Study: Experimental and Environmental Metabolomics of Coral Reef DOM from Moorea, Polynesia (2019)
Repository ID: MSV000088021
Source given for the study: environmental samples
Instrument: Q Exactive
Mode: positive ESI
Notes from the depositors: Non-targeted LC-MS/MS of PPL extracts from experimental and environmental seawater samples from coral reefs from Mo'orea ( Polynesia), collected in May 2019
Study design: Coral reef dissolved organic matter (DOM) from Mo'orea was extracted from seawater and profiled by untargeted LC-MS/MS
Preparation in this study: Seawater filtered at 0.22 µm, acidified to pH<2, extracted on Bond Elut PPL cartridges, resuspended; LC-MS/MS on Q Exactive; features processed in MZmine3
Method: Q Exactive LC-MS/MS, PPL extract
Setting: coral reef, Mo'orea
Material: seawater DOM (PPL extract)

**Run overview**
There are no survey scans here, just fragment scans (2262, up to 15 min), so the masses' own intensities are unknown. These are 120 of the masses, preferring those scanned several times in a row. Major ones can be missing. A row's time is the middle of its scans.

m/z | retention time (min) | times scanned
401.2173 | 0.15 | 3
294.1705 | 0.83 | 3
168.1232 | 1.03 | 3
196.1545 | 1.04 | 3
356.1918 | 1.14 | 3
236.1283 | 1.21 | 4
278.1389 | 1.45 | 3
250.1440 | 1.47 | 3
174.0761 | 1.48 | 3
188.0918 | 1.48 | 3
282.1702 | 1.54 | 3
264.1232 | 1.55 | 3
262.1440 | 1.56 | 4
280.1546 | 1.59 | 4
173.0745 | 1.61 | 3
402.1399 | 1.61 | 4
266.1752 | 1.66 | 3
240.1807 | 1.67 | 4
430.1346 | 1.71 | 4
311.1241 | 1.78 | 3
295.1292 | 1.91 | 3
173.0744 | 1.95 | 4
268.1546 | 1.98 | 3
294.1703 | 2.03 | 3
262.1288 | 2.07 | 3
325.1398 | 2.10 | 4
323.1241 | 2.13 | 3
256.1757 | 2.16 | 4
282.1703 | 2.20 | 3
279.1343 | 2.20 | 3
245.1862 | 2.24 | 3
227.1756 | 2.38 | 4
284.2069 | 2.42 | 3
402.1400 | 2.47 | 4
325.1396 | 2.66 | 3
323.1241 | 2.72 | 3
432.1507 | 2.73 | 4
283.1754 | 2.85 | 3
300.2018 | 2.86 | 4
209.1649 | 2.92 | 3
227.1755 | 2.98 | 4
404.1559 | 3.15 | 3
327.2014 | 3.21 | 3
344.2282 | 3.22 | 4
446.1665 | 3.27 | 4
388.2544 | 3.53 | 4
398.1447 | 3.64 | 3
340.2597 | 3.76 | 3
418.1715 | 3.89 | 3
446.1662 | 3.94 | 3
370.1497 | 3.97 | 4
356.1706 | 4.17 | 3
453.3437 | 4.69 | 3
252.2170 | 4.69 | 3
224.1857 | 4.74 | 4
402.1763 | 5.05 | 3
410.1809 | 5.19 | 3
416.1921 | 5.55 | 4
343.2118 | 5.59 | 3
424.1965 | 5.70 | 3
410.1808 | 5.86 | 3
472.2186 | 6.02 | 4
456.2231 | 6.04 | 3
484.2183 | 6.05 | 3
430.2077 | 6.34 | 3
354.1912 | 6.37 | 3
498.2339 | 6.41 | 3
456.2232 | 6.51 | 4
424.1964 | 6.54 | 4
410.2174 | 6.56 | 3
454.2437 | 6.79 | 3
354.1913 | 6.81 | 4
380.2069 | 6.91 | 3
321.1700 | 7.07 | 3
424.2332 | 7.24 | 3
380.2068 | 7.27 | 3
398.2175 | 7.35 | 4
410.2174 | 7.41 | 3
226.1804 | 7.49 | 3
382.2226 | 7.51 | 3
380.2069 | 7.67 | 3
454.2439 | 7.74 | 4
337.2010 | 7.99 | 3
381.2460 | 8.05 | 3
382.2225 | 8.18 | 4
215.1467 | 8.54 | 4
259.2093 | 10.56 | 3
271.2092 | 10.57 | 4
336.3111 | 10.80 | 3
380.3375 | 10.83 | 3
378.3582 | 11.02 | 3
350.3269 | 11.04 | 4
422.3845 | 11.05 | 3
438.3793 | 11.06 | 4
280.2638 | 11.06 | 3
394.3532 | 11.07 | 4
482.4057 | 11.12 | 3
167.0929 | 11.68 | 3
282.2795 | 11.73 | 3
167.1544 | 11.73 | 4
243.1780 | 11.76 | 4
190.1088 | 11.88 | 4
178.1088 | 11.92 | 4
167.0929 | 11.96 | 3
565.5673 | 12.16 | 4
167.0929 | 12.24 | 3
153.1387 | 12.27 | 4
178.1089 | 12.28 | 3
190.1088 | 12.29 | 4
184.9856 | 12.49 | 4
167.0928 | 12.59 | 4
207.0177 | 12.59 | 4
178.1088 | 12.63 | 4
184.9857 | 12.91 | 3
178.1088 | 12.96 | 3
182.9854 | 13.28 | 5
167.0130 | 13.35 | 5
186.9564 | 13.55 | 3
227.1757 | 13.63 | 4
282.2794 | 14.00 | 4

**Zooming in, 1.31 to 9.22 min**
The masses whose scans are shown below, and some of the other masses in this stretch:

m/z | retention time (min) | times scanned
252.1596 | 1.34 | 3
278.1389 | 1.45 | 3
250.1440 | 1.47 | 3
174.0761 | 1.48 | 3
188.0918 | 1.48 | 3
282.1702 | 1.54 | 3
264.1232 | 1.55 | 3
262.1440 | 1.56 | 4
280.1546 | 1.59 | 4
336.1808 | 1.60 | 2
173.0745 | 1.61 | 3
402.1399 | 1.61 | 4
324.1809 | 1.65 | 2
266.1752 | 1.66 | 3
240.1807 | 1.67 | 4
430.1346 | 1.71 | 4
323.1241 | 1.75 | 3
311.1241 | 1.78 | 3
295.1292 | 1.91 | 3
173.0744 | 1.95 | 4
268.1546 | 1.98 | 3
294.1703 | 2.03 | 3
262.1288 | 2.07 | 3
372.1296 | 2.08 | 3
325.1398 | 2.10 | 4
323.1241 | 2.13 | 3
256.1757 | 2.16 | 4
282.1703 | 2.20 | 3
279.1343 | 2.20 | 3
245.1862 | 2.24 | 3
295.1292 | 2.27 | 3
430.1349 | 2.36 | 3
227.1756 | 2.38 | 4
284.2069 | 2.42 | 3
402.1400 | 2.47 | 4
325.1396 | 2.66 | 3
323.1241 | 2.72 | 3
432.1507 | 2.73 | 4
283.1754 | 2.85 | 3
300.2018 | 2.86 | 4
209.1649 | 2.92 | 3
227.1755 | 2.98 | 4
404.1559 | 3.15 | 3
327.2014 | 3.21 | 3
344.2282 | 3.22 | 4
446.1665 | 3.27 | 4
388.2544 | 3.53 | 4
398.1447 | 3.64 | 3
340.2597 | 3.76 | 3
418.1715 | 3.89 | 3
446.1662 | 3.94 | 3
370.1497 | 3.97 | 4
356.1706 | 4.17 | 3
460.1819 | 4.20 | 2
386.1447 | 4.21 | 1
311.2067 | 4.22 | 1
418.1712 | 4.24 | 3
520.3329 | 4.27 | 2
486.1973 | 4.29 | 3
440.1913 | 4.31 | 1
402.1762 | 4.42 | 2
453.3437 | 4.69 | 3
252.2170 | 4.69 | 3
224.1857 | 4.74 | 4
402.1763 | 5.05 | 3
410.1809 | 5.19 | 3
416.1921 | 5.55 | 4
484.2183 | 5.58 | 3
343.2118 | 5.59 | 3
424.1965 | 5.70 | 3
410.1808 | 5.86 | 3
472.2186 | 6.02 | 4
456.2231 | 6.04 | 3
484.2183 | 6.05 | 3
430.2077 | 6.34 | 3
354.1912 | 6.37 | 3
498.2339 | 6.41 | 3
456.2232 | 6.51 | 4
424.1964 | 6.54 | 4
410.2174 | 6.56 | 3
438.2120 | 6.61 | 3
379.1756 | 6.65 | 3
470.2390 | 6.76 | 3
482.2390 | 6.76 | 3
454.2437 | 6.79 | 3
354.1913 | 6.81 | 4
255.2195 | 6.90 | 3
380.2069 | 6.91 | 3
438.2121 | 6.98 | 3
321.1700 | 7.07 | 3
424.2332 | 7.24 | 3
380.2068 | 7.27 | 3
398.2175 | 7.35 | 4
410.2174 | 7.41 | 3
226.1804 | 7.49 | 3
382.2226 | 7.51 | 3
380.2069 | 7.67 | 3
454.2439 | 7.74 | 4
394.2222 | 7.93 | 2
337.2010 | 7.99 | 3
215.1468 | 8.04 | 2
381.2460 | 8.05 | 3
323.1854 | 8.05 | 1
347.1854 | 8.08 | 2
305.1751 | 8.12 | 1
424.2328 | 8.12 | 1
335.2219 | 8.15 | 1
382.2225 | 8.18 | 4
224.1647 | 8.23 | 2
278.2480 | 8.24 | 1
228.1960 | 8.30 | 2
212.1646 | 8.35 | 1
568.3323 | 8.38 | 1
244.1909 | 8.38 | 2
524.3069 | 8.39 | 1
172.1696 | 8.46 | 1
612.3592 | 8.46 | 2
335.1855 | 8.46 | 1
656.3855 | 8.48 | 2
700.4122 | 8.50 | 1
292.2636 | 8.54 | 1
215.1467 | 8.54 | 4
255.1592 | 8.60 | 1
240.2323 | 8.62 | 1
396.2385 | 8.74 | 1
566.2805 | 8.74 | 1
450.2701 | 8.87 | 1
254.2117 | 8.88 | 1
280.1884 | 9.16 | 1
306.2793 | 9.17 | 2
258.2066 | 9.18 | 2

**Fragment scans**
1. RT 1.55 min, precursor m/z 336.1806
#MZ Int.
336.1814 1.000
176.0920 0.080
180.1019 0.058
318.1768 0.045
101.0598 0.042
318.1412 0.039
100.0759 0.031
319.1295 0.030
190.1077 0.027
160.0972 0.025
Best ion formula, uncertain: C18H26NO5+. A better scan would help confirm this.
Peak assignments:
- 336.1814 C18H26NO5+ (precursor)
- 190.1077 C8H16NO4+
- 180.1019 C10H14NO2+
- 176.0920 C7H14NO4+
- 160.0972 C7H14NO3+
- 101.0598 C5H9O2+
- 100.0759 C5H10NO+

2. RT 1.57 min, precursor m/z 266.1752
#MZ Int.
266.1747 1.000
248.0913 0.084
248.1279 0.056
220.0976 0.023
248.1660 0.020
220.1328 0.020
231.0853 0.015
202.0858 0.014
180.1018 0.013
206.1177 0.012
Ion formula C15H24NO3+; adduct and structure open. A better scan would help confirm this.

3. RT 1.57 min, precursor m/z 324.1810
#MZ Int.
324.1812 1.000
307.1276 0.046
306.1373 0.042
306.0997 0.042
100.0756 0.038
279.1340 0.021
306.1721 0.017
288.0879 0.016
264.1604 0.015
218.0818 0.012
Best ion formula, uncertain: C17H26NO5+.

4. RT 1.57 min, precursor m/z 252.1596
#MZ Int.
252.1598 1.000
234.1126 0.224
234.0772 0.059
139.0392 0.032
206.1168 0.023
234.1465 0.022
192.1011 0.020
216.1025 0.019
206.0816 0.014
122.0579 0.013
Best ion formula, uncertain: C14H22NO3+. A better scan would help confirm this.

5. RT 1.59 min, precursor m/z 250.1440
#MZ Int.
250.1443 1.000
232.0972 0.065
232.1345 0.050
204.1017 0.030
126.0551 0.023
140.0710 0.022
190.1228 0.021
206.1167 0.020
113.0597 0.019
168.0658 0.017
Ion formula C14H20NO3+; adduct and structure open.
Peak assignments:
- 250.1443 C14H20NO3+ (precursor)
- 204.1017 C12H14NO2+ loss of C2H6O
- 190.1228 C12H16NO+ loss of C2H4O2
- 168.0658 C8H10NO3+ loss of C6H10
- 140.0710 C7H10NO2+
- 126.0551 C6H8NO2+
- 113.0597 C6H9O2+

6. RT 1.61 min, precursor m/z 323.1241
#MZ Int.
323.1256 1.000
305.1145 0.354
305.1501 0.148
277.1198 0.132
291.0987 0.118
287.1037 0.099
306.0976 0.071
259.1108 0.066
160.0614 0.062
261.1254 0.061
Ion formula C15H19N2O6+; adduct and structure open. A better scan would help confirm this.
Peak assignments:
- 323.1256 C15H19N2O6+ (precursor)
- 306.0976 C15H16NO6+ loss of NH3
- 305.1145 C15H17N2O5+ loss of H2O
- 291.0987 C14H15N2O5+ loss of CH4O
- 287.1037 C15H15N2O4+ loss of 2 H2O
- 160.0614 C6H10NO4+

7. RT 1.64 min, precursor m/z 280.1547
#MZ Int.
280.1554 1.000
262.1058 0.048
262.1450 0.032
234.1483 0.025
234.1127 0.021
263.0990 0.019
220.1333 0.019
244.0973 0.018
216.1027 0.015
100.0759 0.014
Best ion formula, uncertain: C15H22NO4+.
Peak assignments:
- 280.1554 C15H22NO4+ (precursor)
- 262.1450 C15H20NO3+ loss of H2O
- 234.1483 C14H20NO2+ loss of CH2O2
- 234.1127 C13H16NO3+ loss of C2H6O
- 220.1333 C13H18NO2+ loss of C2H4O2
- 216.1027 C13H14NO2+
- 100.0759 C5H10NO+

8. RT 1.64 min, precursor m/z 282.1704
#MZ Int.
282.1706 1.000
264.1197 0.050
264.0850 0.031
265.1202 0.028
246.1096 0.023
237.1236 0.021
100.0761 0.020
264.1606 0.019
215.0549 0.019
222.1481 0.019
Likely formula C15H23NO4 ([M+H]+, ion C15H24NO4+).

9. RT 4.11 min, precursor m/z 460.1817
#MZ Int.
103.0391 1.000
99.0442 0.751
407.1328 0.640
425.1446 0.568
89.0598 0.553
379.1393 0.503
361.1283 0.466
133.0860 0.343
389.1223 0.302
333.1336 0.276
Likely formula C20H26O11 ([M+NH4]+, ion C20H30NO11+).
Peak assignments:
- 425.1446 C20H25O10+ loss of H2O + NH3
- 407.1328 C20H23O9+ loss of 2 H2O + NH3
- 389.1223 C20H21O8+
- 379.1393 C19H23O8+
- 361.1283 C19H21O7+
- 333.1336 C18H21O6+
- 133.0860 C6H13O3+
- 103.0391 C4H7O3+
- 99.0442 C5H7O2+
- 89.0598 C4H9O2+

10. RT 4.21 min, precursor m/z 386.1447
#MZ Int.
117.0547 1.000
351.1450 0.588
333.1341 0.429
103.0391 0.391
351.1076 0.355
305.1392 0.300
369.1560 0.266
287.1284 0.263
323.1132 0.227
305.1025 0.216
Likely formula C17H20O9 ([M+NH4]+, ion C17H24NO9+).
Peak assignments:
- 351.1076 C17H19O8+ loss of H2O + NH3
- 323.1132 C16H19O7+ loss of CH5NO2
- 305.1025 C16H17O6+
- 117.0547 C5H9O3+
- 103.0391 C4H7O3+

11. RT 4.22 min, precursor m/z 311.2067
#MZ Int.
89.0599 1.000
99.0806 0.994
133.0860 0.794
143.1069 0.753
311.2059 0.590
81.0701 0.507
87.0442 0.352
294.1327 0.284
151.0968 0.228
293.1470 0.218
Likely formula C14H30O7 ([M+H]+, ion C14H31O7+).
Peak assignments:
- 311.2059 C14H31O7+ (precursor)
- 151.0968 C6H15O4+
- 143.1069 C8H15O2+
- 133.0860 C6H13O3+
- 99.0806 C6H11O+
- 89.0599 C4H9O2+
- 87.0442 C4H7O2+
- 81.0701 C6H9+

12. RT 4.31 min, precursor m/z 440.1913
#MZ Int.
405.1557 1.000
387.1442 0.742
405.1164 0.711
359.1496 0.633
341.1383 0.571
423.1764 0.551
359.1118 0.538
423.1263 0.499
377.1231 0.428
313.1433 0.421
Likely formula C21H26O9 ([M+NH4]+, ion C21H30NO9+).
Peak assignments:
- 405.1557 C21H25O8+ loss of H2O + NH3
- 387.1442 C21H23O7+ loss of 2 H2O + NH3
- 377.1231 C19H21O8+
- 359.1496 C20H23O6+
- 359.1118 C19H19O7+
- 341.1383 C20H21O5+
- 313.1433 C19H21O4+

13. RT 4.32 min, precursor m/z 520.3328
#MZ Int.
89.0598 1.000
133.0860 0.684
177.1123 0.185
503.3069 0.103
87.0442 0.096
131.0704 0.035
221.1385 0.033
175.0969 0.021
undecaethylene glycol, C22H46O12, [M+NH4]+, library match (level 2). SMILES OCCOCCOCCOCCOCCOCCOCCOCCOCCOCCOCCO.
Peak assignments:
- 503.3069 C22H47O12+ loss of NH3
- 221.1385 C10H21O5+ (*CCOCCOCCOCCOCCO)
- 177.1123 C8H17O4+ (*CCOCCOCCOCCO)
- 175.0969 C8H15O4+
- 133.0860 C6H13O3+ (*CCOCCOCCO)
- 131.0704 C6H11O3+
- 89.0598 C4H9O2+ (*CCOCCO)
- 87.0442 C4H7O2+

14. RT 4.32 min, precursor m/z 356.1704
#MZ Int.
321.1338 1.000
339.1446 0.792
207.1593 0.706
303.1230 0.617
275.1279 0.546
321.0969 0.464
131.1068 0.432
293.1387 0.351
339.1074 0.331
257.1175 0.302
Ion formula C17H26NO7+; adduct and structure open.
Peak assignments:
- 339.1446 C17H23O7+ loss of NH3
- 321.1338 C17H21O6+ loss of H2O + NH3
- 303.1230 C17H19O5+ loss of 2 H2O + NH3
- 293.1387 C16H21O5+ loss of CH5NO2
- 275.1279 C16H19O4+
- 257.1175 C16H17O3+
- 131.1068 C7H15O2+

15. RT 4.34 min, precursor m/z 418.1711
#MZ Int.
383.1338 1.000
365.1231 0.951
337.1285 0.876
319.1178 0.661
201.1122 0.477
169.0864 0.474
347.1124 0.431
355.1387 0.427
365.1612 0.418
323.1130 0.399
Likely formula C18H24O10 ([M+NH4]+, ion C18H28NO10+).
Peak assignments:
- 383.1338 C18H23O9+ loss of H2O + NH3
- 365.1231 C18H21O8+ loss of 2 H2O + NH3
- 355.1387 C17H23O8+ loss of CH5NO2
- 347.1124 C18H19O7+
- 337.1285 C17H21O7+
- 323.1130 C16H19O7+
- 319.1178 C17H19O6+
- 201.1122 C10H17O4+
- 169.0864 C9H13O3+

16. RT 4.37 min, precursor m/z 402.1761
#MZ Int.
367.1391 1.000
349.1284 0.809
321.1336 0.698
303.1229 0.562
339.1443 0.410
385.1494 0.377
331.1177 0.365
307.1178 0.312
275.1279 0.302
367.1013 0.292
Likely formula C18H24O9 ([M+NH4]+, ion C18H28NO9+).
Peak assignments:
- 385.1494 C18H25O9+ loss of NH3
- 367.1391 C18H23O8+ loss of H2O + NH3
- 349.1284 C18H21O7+ loss of 2 H2O + NH3
- 339.1443 C17H23O7+ loss of CH5NO2
- 331.1177 C18H19O6+
- 321.1336 C17H21O6+
- 307.1178 C16H19O6+
- 303.1229 C17H19O5+
- 275.1279 C16H19O4+

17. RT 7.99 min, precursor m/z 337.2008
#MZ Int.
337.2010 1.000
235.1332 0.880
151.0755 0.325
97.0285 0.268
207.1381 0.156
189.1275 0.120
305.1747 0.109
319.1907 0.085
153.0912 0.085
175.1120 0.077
Ion formula C19H29O5+; adduct and structure open.
Peak assignments:
- 337.2010 C19H29O5+ (precursor)
- 319.1907 C19H27O4+ loss of H2O
- 305.1747 C18H25O4+ loss of CH4O
- 235.1332 C14H19O3+
- 207.1381 C13H19O2+
- 189.1275 C13H17O+
- 175.1120 C12H15O+
- 153.0912 C9H13O2+
- 151.0755 C9H11O2+
- 97.0285 C5H5O2+

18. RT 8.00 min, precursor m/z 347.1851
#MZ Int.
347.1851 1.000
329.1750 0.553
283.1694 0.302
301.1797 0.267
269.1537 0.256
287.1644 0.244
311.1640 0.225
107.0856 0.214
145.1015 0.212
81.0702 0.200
Ion formula C20H27O5+; adduct and structure open.
Peak assignments:
- 347.1851 C20H27O5+ (precursor)
- 329.1750 C20H25O4+ loss of H2O
- 311.1640 C20H23O3+ loss of 2 H2O
- 301.1797 C19H25O3+ loss of CH2O2
- 287.1644 C18H23O3+ loss of C2H4O2
- 283.1694 C19H23O2+ loss of CH2O2 + H2O
- 269.1537 C18H21O2+ loss of C2H6O3
- 145.1015 C11H13+
- 107.0856 C8H11+
- 81.0702 C6H9+

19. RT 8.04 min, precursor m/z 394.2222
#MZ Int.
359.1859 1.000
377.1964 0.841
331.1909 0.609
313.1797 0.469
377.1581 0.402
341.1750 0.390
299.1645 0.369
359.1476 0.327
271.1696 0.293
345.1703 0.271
Ion formula C21H32NO6+; adduct and structure open.
Peak assignments:
- 377.1964 C21H29O6+ loss of NH3
- 359.1859 C21H27O5+ loss of H2O + NH3
- 345.1703 C20H25O5+
- 341.1750 C21H25O4+ loss of 2 H2O + NH3
- 331.1909 C20H27O4+ loss of CH5NO2
- 313.1797 C20H25O3+
- 299.1645 C19H23O3+
- 271.1696 C18H23O2+

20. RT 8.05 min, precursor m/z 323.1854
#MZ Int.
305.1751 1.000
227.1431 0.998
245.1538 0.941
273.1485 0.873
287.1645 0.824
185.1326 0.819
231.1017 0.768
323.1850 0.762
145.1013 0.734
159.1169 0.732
Likely formula C18H26O5 ([M+H]+, ion C18H27O5+).
Peak assignments:
- 323.1850 C18H27O5+ (precursor)
- 305.1751 C18H25O4+ loss of H2O
- 287.1645 C18H23O3+ loss of 2 H2O
- 273.1485 C17H21O3+
- 245.1538 C16H21O2+ loss of C2H6O3
- 227.1431 C16H19O+
- 185.1326 C14H17+
- 159.1169 C12H15+
- 145.1013 C11H13+

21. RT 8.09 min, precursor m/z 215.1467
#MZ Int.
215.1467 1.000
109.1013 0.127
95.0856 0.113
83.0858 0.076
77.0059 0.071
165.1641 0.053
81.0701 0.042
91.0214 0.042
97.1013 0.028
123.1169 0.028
Likely formula C12H22OS ([M+H]+, ion C12H23OS+).
Peak assignments:
- 215.1467 C12H23OS+ (precursor)
- 165.1641 C12H21+ loss of H2OS
- 123.1169 C9H15+ loss of C3H8OS
- 109.1013 C8H13+
- 97.1013 C7H13+
- 95.0856 C7H11+
- 91.0214 C3H7OS+
- 83.0858 C6H11+
- 81.0701 C6H9+
- 77.0059 C2H5OS+

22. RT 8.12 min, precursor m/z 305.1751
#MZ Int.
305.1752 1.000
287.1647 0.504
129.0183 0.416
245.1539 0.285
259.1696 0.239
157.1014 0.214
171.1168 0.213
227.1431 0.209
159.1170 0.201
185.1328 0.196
Comes out with scan 20, and together they fit one molecule, C18H26O5, as [M+H]+ there and [M+H-H2O]+ here. The ion is then C18H25O4+.
Peak assignments:
- 305.1752 C18H25O4+ (precursor)
- 287.1647 C18H23O3+ loss of H2O
- 259.1696 C17H23O2+ loss of CH2O2
- 245.1539 C16H21O2+ loss of C2H4O2
- 227.1431 C16H19O+ loss of C2H6O3
- 185.1328 C14H17+
- 171.1168 C13H15+
- 159.1170 C12H15+
- 157.1014 C12H13+
- 129.0183 C5H5O4+

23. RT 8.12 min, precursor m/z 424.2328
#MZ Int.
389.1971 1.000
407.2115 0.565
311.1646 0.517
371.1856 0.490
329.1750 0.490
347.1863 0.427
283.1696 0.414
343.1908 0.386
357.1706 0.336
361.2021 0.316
Likely formula C22H30O7 ([M+NH4]+, ion C22H34NO7+).
Peak assignments:
- 389.1971 C22H29O6+ loss of H2O + NH3
- 371.1856 C22H27O5+ loss of 2 H2O + NH3
- 361.2021 C21H29O5+ loss of CH5NO2
- 357.1706 C21H25O5+
- 347.1863 C20H27O5+ loss of C2H7NO2
- 343.1908 C21H27O4+
- 329.1750 C20H25O4+
- 311.1646 C20H23O3+
- 283.1696 C19H23O2+

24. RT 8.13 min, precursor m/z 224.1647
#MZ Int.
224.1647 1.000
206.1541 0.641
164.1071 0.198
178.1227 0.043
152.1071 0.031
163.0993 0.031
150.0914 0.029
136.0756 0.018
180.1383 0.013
Likely formula C13H21NO2 ([M+H]+, ion C13H22NO2+).
Peak assignments:
- 224.1647 C13H22NO2+ (precursor)
- 206.1541 C13H20NO+ loss of H2O
- 178.1227 C11H16NO+ loss of C2H6O
- 164.1071 C10H14NO+ loss of C3H8O
- 152.1071 C9H14NO+ loss of C4H8O
- 150.0914 C9H12NO+ loss of C4H10O

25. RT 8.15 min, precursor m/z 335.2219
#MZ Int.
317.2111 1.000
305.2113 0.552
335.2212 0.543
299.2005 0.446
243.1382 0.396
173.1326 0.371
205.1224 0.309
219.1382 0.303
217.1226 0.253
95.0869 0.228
Ion formula C20H31O4+; adduct and structure open.
Peak assignments:
- 335.2212 C20H31O4+ (precursor)
- 317.2111 C20H29O3+ loss of H2O
- 305.2113 C19H29O3+ loss of CH2O
- 299.2005 C20H27O2+ loss of 2 H2O
- 219.1382 C14H19O2+
- 217.1226 C14H17O2+
- 205.1224 C13H17O2+
- 173.1326 C13H17+

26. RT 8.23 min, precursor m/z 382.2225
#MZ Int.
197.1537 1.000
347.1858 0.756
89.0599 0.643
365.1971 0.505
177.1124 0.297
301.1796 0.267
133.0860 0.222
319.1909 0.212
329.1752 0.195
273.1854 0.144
Likely formula C20H28O6 ([M+NH4]+, ion C20H32NO6+).
Peak assignments:
- 365.1971 C20H29O6+ loss of NH3
- 347.1858 C20H27O5+ loss of H2O + NH3
- 329.1752 C20H25O4+ loss of 2 H2O + NH3
- 319.1909 C19H27O4+ loss of CH5NO2
- 301.1796 C19H25O3+
- 273.1854 C18H25O2+
- 197.1537 C12H21O2+
- 177.1124 C8H17O4+
- 133.0860 C6H13O3+
- 89.0599 C4H9O2+

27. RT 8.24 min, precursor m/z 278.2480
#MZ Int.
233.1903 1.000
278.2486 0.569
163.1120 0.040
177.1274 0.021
Ion formula C18H32NO+; adduct and structure open.
Peak assignments:
- 278.2486 C18H32NO+ (precursor)
- 233.1903 C16H25O+ loss of C2H7N
- 163.1120 C11H15O+

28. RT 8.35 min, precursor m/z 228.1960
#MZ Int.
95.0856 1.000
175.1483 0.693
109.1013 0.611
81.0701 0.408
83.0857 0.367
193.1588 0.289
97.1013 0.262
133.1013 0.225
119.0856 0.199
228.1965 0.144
Ion formula C13H26NO2+; adduct and structure open.
Peak assignments:
- 228.1965 C13H26NO2+ (precursor)
- 193.1588 C13H21O+ loss of H2O + NH3
- 175.1483 C13H19+ loss of 2 H2O + NH3
- 133.1013 C10H13+
- 119.0856 C9H11+
- 109.1013 C8H13+
- 97.1013 C7H13+
- 95.0856 C7H11+
- 83.0857 C6H11+
- 81.0701 C6H9+

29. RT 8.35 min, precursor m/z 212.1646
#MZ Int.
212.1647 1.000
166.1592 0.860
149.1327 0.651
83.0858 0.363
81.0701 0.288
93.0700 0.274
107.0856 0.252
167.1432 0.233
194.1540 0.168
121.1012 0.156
Ion formula C12H22NO2+; adduct and structure open.
Peak assignments:
- 212.1647 C12H22NO2+ (precursor)
- 194.1540 C12H20NO+ loss of H2O
- 167.1432 C11H19O+ loss of CH3NO
- 166.1592 C11H20N+ loss of CH2O2
- 149.1327 C11H17+ loss of CH5NO2
- 121.1012 C9H13+ loss of C3H9NO2
- 107.0856 C8H11+
- 93.0700 C7H9+
- 83.0858 C6H11+
- 81.0701 C6H9+

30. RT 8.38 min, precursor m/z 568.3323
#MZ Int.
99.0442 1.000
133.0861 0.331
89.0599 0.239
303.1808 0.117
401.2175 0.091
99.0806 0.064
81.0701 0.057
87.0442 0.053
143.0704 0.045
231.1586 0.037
Likely formula C26H46O12 ([M+NH4]+, ion C26H50NO12+).
Peak assignments:
- 303.1808 C15H27O6+
- 143.0704 C7H11O3+
- 133.0861 C6H13O3+
- 99.0806 C6H11O+
- 99.0442 C5H7O2+
- 89.0599 C4H9O2+
- 87.0442 C4H7O2+
- 81.0701 C6H9+

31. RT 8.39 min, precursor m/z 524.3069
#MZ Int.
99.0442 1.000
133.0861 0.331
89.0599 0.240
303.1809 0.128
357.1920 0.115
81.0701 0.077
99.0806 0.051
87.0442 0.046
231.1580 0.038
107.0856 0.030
Likely formula C24H42O11 ([M+NH4]+, ion C24H46NO11+).
Peak assignments:
- 303.1809 C15H27O6+
- 133.0861 C6H13O3+
- 99.0806 C6H11O+
- 99.0442 C5H7O2+
- 89.0599 C4H9O2+
- 87.0442 C4H7O2+
- 81.0701 C6H9+

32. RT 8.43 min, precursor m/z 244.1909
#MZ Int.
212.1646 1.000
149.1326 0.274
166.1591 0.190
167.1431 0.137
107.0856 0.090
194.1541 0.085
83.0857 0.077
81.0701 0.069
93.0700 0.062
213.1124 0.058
Likely formula C13H25NO3 ([M+H]+, ion C13H26NO3+).
Peak assignments:
- 212.1646 C12H22NO2+ loss of CH4O
- 194.1541 C12H20NO+
- 167.1431 C11H19O+ loss of C2H7NO2
- 166.1591 C11H20N+ loss of C2H6O3
- 149.1326 C11H17+
- 107.0856 C8H11+
- 93.0700 C7H9+
- 83.0857 C6H11+
- 81.0701 C6H9+

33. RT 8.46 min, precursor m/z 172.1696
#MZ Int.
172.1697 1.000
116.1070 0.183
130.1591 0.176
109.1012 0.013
Likely formula C10H21NO ([M+H]+, ion C10H22NO+). Likely class: Carboxylic acids and derivatives.
Peak assignments:
- 172.1697 C10H22NO+ (precursor)
- 130.1591 C8H20N+ loss of C2H2O
- 116.1070 C6H14NO+ loss of C4H8
- 109.1012 C8H13+
Possible structures for C10H21NO [M+H]+ (probability):
- N,N-Dibutylacetamide, CCCCN(CCCC)C(C)=O, p=0.17
- something else, p=0.83

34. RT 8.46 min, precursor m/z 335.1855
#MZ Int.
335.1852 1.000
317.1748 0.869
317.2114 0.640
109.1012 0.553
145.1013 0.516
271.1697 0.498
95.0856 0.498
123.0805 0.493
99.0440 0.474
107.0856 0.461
Ion formula C19H27O5+; adduct and structure open.
Peak assignments:
- 335.1852 C19H27O5+ (precursor)
- 317.1748 C19H25O4+ loss of H2O
- 271.1697 C18H23O2+ loss of CH2O2 + H2O
- 145.1013 C11H13+
- 123.0805 C8H11O+
- 109.1012 C8H13+
- 107.0856 C8H11+
- 99.0440 C5H7O2+
- 95.0856 C7H11+

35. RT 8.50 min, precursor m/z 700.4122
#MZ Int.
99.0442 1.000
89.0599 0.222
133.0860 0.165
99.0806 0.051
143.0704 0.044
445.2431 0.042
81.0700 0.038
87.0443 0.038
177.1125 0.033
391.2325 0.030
Likely formula C32H58O15 ([M+NH4]+, ion C32H62NO15+). Likely class: Carboxylic acids and derivatives.
Peak assignments:
- 143.0704 C7H11O3+
- 133.0860 C6H13O3+
- 99.0806 C6H11O+
- 99.0442 C5H7O2+
- 89.0599 C4H9O2+

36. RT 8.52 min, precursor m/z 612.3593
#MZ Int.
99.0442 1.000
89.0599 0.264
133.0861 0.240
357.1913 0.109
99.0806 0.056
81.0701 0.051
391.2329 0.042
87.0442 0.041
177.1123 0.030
Likely formula C28H50O13 ([M+NH4]+, ion C28H54NO13+).
Peak assignments:
- 391.2329 C19H35O8+
- 133.0861 C6H13O3+
- 99.0806 C6H11O+
- 99.0442 C5H7O2+
- 89.0599 C4H9O2+
- 87.0442 C4H7O2+
- 81.0701 C6H9+

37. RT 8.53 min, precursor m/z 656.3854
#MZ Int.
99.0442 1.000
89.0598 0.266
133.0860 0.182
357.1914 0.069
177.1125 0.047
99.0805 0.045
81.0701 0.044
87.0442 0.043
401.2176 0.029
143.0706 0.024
Likely formula C30H54O14 ([M+NH4]+, ion C30H58NO14+).
Peak assignments:
- 357.1914 C18H29O7+
- 177.1125 C8H17O4+
- 133.0860 C6H13O3+
- 99.0805 C6H11O+
- 99.0442 C5H7O2+
- 89.0598 C4H9O2+
- 87.0442 C4H7O2+
- 81.0701 C6H9+

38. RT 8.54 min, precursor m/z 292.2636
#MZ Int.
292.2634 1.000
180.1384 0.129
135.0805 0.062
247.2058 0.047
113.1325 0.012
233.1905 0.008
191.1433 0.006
Likely formula C19H33NO ([M+H]+, ion C19H34NO+).
Peak assignments:
- 292.2634 C19H34NO+ (precursor)
- 247.2058 C17H27O+ loss of C2H7N
- 233.1905 C16H25O+ loss of C3H9N
- 191.1433 C13H19O+
- 180.1384 C11H18NO+
- 135.0805 C9H11O+
- 113.1325 C8H17+

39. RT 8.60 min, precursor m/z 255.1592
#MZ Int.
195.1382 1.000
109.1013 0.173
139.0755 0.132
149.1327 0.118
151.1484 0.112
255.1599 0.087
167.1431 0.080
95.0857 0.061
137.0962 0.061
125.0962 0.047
Ion formula C14H23O4+; adduct and structure open.
Peak assignments:
- 255.1599 C14H23O4+ (precursor)
- 195.1382 C12H19O2+ loss of C2H4O2
- 167.1431 C11H19O+ loss of C3H4O3
- 151.1484 C11H19+
- 149.1327 C11H17+
- 139.0755 C8H11O2+
- 137.0962 C9H13O+
- 125.0962 C8H13O+
- 109.1013 C8H13+
- 95.0857 C7H11+

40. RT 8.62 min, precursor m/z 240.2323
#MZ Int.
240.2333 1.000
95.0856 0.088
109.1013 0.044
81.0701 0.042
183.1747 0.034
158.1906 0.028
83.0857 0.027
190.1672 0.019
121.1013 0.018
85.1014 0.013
Ion formula C15H30NO+; adduct and structure open.
Peak assignments:
- 240.2333 C15H30NO+ (precursor)
- 183.1747 C12H23O+ loss of C3H7N
- 158.1906 C10H24N+ loss of C5H6O
- 121.1013 C9H13+
- 109.1013 C8H13+
- 95.0856 C7H11+
- 85.1014 C6H13+
- 83.0857 C6H11+
- 81.0701 C6H9+

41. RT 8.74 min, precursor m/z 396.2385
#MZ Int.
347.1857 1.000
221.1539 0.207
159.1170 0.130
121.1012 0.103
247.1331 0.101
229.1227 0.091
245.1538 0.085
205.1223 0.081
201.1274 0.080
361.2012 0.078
Likely formula C21H30O6 ([M+NH4]+, ion C21H34NO6+).
Peak assignments:
- 361.2012 C21H29O5+ loss of H2O + NH3
- 347.1857 C20H27O5+
- 247.1331 C15H19O3+
- 245.1538 C16H21O2+
- 221.1539 C14H21O2+
- 205.1223 C13H17O2+
- 201.1274 C14H17O+
- 159.1170 C12H15+
- 121.1012 C9H13+

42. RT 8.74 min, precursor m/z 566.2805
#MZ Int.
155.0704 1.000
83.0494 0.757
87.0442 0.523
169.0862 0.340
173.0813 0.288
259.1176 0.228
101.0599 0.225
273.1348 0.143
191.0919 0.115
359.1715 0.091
Likely formula C25H40O13 ([M+NH4]+, ion C25H44NO13+).
Peak assignments:
- 359.1715 C17H27O8+
- 259.1176 C12H19O6+
- 191.0919 C8H15O5+
- 173.0813 C8H13O4+
- 169.0862 C9H13O3+
- 155.0704 C8H11O3+
- 101.0599 C5H9O2+
- 87.0442 C4H7O2+
- 83.0494 C5H7O+

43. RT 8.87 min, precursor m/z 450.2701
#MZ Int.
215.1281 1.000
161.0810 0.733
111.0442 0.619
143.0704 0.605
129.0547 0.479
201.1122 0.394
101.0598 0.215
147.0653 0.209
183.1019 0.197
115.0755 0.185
Likely formula C21H36O9 ([M+NH4]+, ion C21H40NO9+).
Peak assignments:
- 215.1281 C11H19O4+
- 201.1122 C10H17O4+
- 183.1019 C10H15O3+
- 161.0810 C7H13O4+
- 147.0653 C6H11O4+
- 143.0704 C7H11O3+
- 129.0547 C6H9O3+
- 115.0755 C6H11O2+
- 111.0442 C6H7O2+
- 101.0598 C5H9O2+

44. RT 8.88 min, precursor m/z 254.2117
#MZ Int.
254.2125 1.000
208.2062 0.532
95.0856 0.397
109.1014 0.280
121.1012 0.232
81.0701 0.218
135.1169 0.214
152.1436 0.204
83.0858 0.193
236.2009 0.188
Ion formula C15H28NO2+; adduct and structure open.
Peak assignments:
- 254.2125 C15H28NO2+ (precursor)
- 236.2009 C15H26NO+ loss of H2O
- 208.2062 C14H26N+ loss of CH2O2
- 152.1436 C10H18N+
- 135.1169 C10H15+
- 121.1012 C9H13+
- 109.1014 C8H13+
- 95.0856 C7H11+
- 83.0858 C6H11+
- 81.0701 C6H9+

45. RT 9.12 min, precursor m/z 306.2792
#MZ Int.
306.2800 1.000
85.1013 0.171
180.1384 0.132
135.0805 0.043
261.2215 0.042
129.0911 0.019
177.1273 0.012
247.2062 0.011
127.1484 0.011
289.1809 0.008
Likely formula C20H35NO ([M+H]+, ion C20H36NO+). Likely class: Benzene and substituted derivatives.
Peak assignments:
- 306.2800 C20H36NO+ (precursor)
- 261.2215 C18H29O+ loss of C2H7N
- 247.2062 C17H27O+ loss of C3H9N
- 180.1384 C11H18NO+
- 177.1273 C12H17O+
- 135.0805 C9H11O+
- 127.1484 C9H19+
- 85.1013 C6H13+

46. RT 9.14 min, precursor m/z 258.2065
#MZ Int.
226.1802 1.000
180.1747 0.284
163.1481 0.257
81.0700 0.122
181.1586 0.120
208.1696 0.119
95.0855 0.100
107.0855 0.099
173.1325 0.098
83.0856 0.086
Ion formula C14H28NO3+; adduct and structure open.
Peak assignments:
- 226.1802 C13H24NO2+ loss of CH4O
- 208.1696 C13H22NO+
- 181.1586 C12H21O+ loss of C2H7NO2
- 180.1747 C12H22N+ loss of C2H6O3
- 173.1325 C13H17+
- 163.1481 C12H19+
- 107.0855 C8H11+
- 95.0855 C7H11+
- 83.0856 C6H11+
- 81.0700 C6H9+

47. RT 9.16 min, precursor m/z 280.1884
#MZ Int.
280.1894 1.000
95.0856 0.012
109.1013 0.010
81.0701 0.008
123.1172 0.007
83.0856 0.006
Likely formula C14H27NO3 ([M+Na]+, ion C14H27NNaO3+). Another ion of the same compound would help confirm this.
Peak assignments:
- 280.1894 C14H27NNaO3+ (precursor)
- 123.1172 C9H15+
- 109.1013 C8H13+
- 95.0856 C7H11+
- 83.0856 C6H11+
- 81.0701 C6H9+

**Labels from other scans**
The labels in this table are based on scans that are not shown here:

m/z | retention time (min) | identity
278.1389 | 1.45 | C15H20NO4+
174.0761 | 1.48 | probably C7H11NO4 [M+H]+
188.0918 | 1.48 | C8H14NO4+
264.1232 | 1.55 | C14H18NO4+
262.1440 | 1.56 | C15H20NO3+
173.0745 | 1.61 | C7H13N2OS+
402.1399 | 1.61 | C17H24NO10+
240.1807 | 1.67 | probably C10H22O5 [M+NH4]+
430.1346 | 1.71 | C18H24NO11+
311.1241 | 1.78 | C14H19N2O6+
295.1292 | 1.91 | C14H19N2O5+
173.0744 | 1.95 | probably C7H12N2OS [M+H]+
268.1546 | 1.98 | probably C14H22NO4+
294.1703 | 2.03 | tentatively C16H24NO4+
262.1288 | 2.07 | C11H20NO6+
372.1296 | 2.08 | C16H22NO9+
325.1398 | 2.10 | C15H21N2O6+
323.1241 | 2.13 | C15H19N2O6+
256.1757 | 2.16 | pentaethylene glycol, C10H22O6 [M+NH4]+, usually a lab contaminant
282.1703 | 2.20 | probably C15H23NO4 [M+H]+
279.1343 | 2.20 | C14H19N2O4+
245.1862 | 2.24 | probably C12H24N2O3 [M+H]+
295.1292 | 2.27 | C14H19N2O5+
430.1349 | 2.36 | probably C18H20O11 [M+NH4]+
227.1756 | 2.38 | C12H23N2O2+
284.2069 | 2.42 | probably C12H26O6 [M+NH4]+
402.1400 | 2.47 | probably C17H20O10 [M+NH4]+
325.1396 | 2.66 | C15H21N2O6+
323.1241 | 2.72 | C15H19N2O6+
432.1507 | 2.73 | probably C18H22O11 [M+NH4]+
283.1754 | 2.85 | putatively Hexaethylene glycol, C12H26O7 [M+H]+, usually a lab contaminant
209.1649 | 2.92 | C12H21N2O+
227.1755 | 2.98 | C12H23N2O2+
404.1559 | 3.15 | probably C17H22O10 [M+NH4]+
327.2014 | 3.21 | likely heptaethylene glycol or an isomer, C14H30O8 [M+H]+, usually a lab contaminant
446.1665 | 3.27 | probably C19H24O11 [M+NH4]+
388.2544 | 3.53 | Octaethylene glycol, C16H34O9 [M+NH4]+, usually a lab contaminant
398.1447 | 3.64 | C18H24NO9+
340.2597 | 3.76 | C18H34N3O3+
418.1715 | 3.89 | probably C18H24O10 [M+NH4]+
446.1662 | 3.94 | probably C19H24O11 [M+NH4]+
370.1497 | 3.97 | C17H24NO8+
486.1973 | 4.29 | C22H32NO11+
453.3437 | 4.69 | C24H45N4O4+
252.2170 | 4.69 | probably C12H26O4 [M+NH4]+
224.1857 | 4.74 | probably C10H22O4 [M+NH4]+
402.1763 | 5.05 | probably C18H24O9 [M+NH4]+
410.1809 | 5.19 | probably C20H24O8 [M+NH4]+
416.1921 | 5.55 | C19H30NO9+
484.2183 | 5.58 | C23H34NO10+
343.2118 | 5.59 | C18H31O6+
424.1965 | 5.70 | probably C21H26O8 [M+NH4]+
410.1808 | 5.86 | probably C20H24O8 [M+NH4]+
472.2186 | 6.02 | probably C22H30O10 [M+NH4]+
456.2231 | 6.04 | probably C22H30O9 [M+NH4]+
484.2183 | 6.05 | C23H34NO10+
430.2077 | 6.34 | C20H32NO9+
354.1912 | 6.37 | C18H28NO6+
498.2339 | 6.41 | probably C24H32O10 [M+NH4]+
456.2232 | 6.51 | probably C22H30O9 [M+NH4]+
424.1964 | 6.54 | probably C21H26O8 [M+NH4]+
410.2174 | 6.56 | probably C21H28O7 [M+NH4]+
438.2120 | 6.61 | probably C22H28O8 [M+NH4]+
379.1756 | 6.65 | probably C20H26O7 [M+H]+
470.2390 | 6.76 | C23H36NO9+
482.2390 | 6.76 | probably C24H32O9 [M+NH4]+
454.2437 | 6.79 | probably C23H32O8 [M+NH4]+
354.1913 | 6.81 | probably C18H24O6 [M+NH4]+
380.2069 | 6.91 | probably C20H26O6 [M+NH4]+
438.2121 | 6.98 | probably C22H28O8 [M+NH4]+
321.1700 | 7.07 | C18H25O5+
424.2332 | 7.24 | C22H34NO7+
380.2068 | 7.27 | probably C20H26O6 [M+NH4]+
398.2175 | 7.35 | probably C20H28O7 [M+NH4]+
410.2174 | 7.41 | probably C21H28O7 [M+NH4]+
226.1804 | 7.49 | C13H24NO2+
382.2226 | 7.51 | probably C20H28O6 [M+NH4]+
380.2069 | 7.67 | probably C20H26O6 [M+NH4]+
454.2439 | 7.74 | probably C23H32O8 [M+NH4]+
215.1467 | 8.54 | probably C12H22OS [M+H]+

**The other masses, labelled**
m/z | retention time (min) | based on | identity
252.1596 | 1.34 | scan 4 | tentatively C14H22NO3+
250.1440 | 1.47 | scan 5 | C14H20NO3+
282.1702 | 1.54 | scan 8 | probably C15H23NO4 [M+H]+
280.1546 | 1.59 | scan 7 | tentatively C15H22NO4+
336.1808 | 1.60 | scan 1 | tentatively C18H26NO5+
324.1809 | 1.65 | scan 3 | tentatively C17H26NO5+
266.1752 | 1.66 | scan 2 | probably C15H24NO3+
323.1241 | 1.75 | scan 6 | probably C15H19N2O6+
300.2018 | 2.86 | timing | probably [M+NH4]+ of the molecule that gives 283.1754 (putatively Hexaethylene glycol), usually a lab contaminant
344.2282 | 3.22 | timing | probably [M+NH4]+ of the molecule that gives 327.2014 (likely heptaethylene glycol or an isomer), usually a lab contaminant
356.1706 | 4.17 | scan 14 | C17H26NO7+
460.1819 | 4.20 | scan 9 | probably C20H26O11 [M+NH4]+
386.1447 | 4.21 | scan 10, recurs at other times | probably C17H20O9 [M+NH4]+ (perhaps background, or a peak's tail)
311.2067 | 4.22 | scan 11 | probably C14H30O7 [M+H]+
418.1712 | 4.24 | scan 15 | probably C18H24O10 [M+NH4]+
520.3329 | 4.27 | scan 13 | putatively undecaethylene glycol, C22H46O12 [M+NH4]+, usually a lab contaminant
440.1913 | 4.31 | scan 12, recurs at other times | probably C21H26O9 [M+NH4]+ (perhaps background, or a peak's tail)
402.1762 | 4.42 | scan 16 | probably C18H24O9 [M+NH4]+
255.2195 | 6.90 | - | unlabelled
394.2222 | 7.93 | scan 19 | C21H32NO6+
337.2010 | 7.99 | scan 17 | C19H29O5+
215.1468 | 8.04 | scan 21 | probably C12H22OS [M+H]+
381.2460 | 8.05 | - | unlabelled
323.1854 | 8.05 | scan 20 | probably C18H26O5 [M+H]+
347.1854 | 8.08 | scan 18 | C20H27O5+
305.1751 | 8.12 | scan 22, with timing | probably [M+H-H2O]+ of the molecule that gives 323.1854 (C18H26O5)
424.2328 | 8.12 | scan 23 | probably C22H30O7 [M+NH4]+
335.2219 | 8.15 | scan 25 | C20H31O4+
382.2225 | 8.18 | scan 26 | probably C20H28O6 [M+NH4]+
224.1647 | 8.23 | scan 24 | probably C13H21NO2 [M+H]+
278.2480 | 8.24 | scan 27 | C18H32NO+
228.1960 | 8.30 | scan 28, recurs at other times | C13H26NO2+ (perhaps background, or a peak's tail)
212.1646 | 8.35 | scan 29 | C12H22NO2+
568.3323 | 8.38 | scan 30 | probably C26H46O12 [M+NH4]+, in a PEG-type series, so probably a contaminant
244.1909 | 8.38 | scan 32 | probably C13H25NO3 [M+H]+
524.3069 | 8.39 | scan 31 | probably C24H42O11 [M+NH4]+, in a PEG-type series, so probably a contaminant
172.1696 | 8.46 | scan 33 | probably C10H21NO [M+H]+
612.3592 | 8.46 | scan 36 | probably C28H50O13 [M+NH4]+, in a PEG-type series, so probably a contaminant
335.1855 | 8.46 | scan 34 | C19H27O5+
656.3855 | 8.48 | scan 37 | probably C30H54O14 [M+NH4]+, in a PEG-type series, so probably a contaminant
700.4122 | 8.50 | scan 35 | probably C32H58O15 [M+NH4]+, in a PEG-type series, so probably a contaminant
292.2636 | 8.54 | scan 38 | probably C19H33NO [M+H]+
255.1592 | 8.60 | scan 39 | C14H23O4+
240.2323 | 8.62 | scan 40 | C15H30NO+
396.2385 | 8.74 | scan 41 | probably C21H30O6 [M+NH4]+
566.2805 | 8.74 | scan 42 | probably C25H40O13 [M+NH4]+
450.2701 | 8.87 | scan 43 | probably C21H36O9 [M+NH4]+
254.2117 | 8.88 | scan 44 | C15H28NO2+
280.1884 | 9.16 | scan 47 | probably C14H27NO3 [M+Na]+
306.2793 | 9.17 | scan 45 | probably C20H35NO [M+H]+
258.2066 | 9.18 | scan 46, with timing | probably [M+H]+ of the molecule that gives 280.1884 (C14H27NO3)

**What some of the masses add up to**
- At 2.85 min, 2 masses probably come from one molecule, putatively Hexaethylene glycol (C12H26O7), usually a lab contaminant: 283.1754 [M+H]+ and 300.2018 [M+NH4]+.
- At 3.21 min, 2 masses probably come from one molecule, likely heptaethylene glycol or an isomer (C14H30O8), usually a lab contaminant: 327.2014 [M+H]+ and 344.2282 [M+NH4]+.
- At 8.05 min, 2 masses probably come from one molecule, C18H26O5: 323.1854 [M+H]+ and 305.1751 [M+H-H2O]+.
- At 9.16 min, 2 masses probably come from one molecule, C14H27NO3: 280.1884 [M+Na]+ and 258.2066 [M+H]+.